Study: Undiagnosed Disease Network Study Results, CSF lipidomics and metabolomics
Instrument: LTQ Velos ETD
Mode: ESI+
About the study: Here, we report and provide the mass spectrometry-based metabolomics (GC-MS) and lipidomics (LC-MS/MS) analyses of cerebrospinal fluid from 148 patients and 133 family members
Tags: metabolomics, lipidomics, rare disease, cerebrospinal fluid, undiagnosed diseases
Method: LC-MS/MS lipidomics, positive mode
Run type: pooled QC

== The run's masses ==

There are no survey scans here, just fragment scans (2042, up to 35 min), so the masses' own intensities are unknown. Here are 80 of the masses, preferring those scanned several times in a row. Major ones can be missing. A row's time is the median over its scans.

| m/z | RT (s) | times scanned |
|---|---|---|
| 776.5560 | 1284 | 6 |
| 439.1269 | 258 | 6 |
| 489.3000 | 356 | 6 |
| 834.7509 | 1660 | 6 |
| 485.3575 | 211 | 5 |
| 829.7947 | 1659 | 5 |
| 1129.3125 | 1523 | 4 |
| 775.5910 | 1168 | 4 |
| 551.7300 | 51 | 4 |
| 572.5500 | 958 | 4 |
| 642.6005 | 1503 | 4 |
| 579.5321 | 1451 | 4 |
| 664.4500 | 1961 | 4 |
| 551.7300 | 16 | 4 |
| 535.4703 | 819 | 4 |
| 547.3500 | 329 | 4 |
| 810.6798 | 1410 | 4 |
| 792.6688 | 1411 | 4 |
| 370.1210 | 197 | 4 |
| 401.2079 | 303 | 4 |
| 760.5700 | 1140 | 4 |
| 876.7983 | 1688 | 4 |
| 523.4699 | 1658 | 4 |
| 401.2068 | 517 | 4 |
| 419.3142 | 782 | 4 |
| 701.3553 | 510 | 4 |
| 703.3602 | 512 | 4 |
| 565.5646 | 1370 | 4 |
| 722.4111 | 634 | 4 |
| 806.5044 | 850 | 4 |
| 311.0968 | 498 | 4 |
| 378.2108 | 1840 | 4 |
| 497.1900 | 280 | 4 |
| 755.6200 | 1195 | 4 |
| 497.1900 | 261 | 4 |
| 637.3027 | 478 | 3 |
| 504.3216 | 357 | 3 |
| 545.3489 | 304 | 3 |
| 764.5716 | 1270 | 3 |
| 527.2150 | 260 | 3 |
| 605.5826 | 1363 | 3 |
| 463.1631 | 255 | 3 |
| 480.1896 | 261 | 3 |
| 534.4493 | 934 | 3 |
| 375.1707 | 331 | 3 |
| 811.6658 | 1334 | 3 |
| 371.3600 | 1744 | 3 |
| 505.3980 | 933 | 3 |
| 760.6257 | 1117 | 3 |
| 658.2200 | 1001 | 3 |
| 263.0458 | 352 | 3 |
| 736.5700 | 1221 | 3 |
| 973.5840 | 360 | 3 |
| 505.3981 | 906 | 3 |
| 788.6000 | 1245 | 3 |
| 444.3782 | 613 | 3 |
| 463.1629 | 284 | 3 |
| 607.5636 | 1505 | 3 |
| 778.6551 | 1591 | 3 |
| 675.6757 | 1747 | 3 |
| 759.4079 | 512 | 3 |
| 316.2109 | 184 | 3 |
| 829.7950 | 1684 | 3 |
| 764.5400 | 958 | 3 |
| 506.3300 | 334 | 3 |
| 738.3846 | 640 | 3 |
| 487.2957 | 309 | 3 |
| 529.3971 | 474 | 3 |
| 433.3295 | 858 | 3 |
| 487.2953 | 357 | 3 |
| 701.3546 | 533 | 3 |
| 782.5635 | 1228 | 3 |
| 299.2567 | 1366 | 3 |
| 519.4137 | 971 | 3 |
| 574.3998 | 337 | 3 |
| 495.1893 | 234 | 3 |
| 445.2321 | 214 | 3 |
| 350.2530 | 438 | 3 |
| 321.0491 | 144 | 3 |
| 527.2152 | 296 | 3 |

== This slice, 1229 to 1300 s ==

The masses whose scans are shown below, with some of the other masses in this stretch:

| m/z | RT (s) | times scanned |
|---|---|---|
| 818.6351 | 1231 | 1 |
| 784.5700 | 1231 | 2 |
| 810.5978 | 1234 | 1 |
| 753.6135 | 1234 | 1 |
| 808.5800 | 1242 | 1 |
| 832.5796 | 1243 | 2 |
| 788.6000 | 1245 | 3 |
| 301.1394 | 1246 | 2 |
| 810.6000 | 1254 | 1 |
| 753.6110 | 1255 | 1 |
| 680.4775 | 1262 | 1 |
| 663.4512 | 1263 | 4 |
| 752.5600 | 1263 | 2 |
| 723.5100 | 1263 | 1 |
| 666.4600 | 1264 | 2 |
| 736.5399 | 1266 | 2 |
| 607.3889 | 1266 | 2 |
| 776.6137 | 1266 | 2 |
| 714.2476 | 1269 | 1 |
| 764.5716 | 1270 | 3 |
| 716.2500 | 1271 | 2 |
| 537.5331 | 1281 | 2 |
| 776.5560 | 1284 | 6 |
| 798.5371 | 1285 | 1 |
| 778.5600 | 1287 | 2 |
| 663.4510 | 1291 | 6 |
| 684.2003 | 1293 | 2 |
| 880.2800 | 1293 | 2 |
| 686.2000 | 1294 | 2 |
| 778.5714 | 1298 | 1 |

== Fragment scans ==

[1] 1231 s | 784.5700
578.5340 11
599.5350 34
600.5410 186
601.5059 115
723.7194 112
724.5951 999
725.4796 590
Tentative composition C42H82NNaO8P+. The selected precursor is its M+2 isotope peak.

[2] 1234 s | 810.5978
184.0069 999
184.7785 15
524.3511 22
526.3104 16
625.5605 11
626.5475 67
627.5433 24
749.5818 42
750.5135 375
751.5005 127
Tentative composition C46H85NO8P+. Estimated probability 0.64.
Peaks:
749.5818 C45H82O6P+ (CH3NO2 lost)
626.5475 C41H72NO3+

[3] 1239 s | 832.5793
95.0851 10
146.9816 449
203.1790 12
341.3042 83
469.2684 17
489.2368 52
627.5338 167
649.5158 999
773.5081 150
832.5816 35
Tentatively the lipid PC 38:4 (C46H84NO8P, [M+Na]+). Estimated probability 0.50.
Peaks:
832.5816 precursor
773.5081 C43H75NaO8P+ (C3H9N lost)
627.5338 C41H71O4+
489.2368 C25H39NaO6P+
341.3042 C21H41O3+
146.9816 C2H5NaO4P+

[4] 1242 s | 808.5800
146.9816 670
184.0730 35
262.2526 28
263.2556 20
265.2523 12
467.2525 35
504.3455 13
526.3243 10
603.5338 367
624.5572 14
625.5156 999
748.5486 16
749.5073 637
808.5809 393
Tentative composition C44H84NNaO8P+. Estimated probability 0.64. Class: Glycerophospholipids.
Peaks:
808.5809 precursor
749.5073 C41H75NaO8P+ (C3H9N lost)
603.5338 C39H71O4+
146.9816 C2H5NaO4P+

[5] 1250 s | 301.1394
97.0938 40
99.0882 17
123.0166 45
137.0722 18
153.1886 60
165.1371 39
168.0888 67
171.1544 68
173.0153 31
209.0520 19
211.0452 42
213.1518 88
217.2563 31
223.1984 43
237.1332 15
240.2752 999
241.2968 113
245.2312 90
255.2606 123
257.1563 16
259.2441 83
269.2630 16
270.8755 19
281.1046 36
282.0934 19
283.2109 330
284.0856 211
Ion formula C16H22NaO4+; adduct and structure open. Another ion of the same compound would help confirm this.

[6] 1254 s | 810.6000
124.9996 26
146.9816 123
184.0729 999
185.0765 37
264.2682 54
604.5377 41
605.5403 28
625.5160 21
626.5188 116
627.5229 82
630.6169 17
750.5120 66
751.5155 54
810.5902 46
C46H85NO8P+; most likely C46H84NO8P as [M+H]+. No structure assigned. Estimated probability 0.99.
Peaks:
810.5902 precursor
264.2682 C18H34N+
184.0729 C5H15NO4P+

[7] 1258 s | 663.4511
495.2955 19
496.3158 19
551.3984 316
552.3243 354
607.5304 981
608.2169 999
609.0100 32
Ion formula C42H64O4P+; adduct and structure open. This scan alone may not settle the call. Some main peaks are unassigned, so the spectrum may be mixed.

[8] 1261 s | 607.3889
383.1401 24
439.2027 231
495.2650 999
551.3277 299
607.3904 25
C38H56O4P+; most likely C38H55O4P as [M+H]+. No structure assigned. Estimated probability 0.88. Class: Organic phosphoric acids and derivatives.
Peaks:
607.3904 precursor
551.3277 C34H48O4P+ (C4H8 lost)
495.2650 C30H40O4P+
439.2027 C26H32O4P+
Ranked candidates for C38H55O4P [M+H]+:
0.16 CC(C)(C)c1ccc(OP(=O)(Oc2ccc(C(C)(C)C)cc2C(C)(C)C)Oc2ccc(C(C)(C)C)cc2C(C)(C)C)cc1 (in silico)
0.04 (2-tert-butylphenyl) bis(2,4-ditert-butylphenyl) phosphate, CC(C)(C)c1ccc(OP(=O)(Oc2ccccc2C(C)(C)C)Oc2ccc(C(C)(C)C)cc2C(C)(C)C)c(C(C)(C)C)c1
0.80 not listed

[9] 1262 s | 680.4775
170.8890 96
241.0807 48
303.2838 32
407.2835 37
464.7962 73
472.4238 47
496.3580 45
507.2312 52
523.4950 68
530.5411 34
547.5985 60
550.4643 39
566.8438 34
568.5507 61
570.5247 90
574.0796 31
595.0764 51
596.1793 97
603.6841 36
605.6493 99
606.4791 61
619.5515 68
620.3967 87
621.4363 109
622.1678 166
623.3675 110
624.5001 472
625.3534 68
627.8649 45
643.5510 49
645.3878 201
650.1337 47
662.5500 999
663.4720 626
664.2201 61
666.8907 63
Tentative composition C42H67NO4P+. Another ion of the same compound would help confirm this.

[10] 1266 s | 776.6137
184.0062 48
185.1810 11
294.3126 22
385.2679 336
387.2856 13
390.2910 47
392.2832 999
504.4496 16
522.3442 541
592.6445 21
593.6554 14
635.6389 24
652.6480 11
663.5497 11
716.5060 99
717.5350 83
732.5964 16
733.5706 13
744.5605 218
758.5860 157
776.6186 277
Tentative composition C43H87NO8P+. This scan alone may not settle the call.

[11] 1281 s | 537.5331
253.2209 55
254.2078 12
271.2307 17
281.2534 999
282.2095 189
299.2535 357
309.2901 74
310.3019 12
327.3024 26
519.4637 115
Ion formula C34H69N2O2+; adduct and structure open. This scan alone may not settle the call. Some main peaks are unassigned, so the spectrum may be mixed.

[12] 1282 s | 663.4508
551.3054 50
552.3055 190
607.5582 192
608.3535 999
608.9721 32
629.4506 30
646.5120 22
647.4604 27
Ion formula C42H64O4P+; adduct and structure open. This scan alone may not settle the call. Some main peaks are unassigned, so the spectrum may be mixed.

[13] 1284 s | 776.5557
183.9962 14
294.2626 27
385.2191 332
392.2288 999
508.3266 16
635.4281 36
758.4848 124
Ion formula C45H79NO7P+; adduct and structure open. This scan alone may not settle the call.

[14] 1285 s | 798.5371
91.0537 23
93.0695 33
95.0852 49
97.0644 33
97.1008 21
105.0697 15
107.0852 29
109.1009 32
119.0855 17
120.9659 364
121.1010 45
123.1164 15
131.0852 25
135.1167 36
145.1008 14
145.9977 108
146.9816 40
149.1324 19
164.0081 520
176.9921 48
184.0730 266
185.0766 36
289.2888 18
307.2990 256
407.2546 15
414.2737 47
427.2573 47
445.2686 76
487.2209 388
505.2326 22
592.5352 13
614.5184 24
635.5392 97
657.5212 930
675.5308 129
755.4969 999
Ion formula C45H78NNaO7P+; adduct and structure open. Estimated probability 0.92.
Peaks:
755.4969 C43H73NaO7P+ (C2H5N lost)
635.5392 C43H71O3+
487.2209 C25H37NaO6P+
427.2573 C21H41NaO5P+
414.2737 C20H42NNaO4P+
307.2990 C21H39O+
176.9921 C3H7NaO5P+
164.0081 C2H8NNaO4P+
146.9816 C2H5NaO4P+
145.9977 C2H6NNaO3P+
121.1010 C9H13+
95.0852 C7H11+

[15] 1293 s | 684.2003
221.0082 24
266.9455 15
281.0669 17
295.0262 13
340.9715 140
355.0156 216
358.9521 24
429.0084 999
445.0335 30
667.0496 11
Reads as siloxane background ion. This scan alone may not settle the call. Estimated probability 0.93.

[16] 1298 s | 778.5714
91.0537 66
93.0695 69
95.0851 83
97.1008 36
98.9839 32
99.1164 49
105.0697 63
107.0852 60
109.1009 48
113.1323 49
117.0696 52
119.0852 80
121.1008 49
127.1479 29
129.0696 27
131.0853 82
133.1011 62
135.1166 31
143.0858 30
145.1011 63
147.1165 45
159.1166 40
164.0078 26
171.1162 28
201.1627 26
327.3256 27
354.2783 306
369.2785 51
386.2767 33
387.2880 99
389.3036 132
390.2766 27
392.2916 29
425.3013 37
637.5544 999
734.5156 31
C45H81NO7P+; most likely C45H80NO7P as [M+H]+. No structure assigned. Estimated probability 0.95.
Peaks:
637.5544 C43H73O3+
389.3036 C25H41O3+
387.2880 C25H39O3+
369.2785 C25H37O2+
354.2783 C24H36NO+
159.1166 C12H15+
147.1165 C11H15+
145.1011 C11H13+
133.1011 C10H13+
131.0853 C10H11+
121.1008 C9H13+
119.0852 C9H11+
117.0696 C9H9+
113.1323 C8H17+
109.1009 C8H13+
107.0852 C8H11+
105.0697 C8H9+
99.1164 C7H15+
95.0851 C7H11+
93.0695 C7H9+
91.0537 C7H7+

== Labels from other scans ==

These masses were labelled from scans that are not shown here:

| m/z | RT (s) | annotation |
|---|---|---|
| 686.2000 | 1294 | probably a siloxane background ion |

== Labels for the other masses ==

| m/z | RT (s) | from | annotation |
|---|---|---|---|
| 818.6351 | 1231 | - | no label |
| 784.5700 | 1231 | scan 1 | perhaps an isotope peak of C42H82NNaO8P+ |
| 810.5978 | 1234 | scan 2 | tentatively C46H85NO8P+ |
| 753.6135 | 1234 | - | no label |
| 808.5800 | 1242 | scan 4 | tentatively C44H84NNaO8P+ |
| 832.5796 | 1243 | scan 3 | tentatively PC 38:4, C46H84NO8P [M+Na]+ |
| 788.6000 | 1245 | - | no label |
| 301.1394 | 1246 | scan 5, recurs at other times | probably C16H22NaO4+ (perhaps background, or a peak's tail) |
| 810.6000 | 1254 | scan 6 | probably C46H84NO8P [M+H]+ |
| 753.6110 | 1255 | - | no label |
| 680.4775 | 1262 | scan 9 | tentatively C42H67NO4P+ |
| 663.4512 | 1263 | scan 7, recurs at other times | probably C42H64O4P+ (the spectrum may be mixed) (perhaps background, or a peak's tail) |
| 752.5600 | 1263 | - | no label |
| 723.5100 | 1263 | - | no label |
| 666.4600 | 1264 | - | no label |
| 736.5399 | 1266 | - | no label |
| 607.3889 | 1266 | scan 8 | probably C38H55O4P [M+H]+ |
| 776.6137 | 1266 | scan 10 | tentatively C43H87NO8P+ |
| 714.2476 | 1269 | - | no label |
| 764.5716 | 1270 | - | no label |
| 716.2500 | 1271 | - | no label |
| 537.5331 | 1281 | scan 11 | probably C34H69N2O2+ (the spectrum may be mixed) |
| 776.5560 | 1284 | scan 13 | probably C45H79NO7P+ |
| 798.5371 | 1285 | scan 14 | C45H78NNaO7P+ |
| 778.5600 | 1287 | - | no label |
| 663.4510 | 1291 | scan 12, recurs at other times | probably C42H64O4P+ (the spectrum may be mixed) (perhaps background, or a peak's tail) |
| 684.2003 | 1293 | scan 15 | probably a siloxane background ion |
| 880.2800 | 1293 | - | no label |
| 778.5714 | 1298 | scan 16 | probably C45H80NO7P [M+H]+ |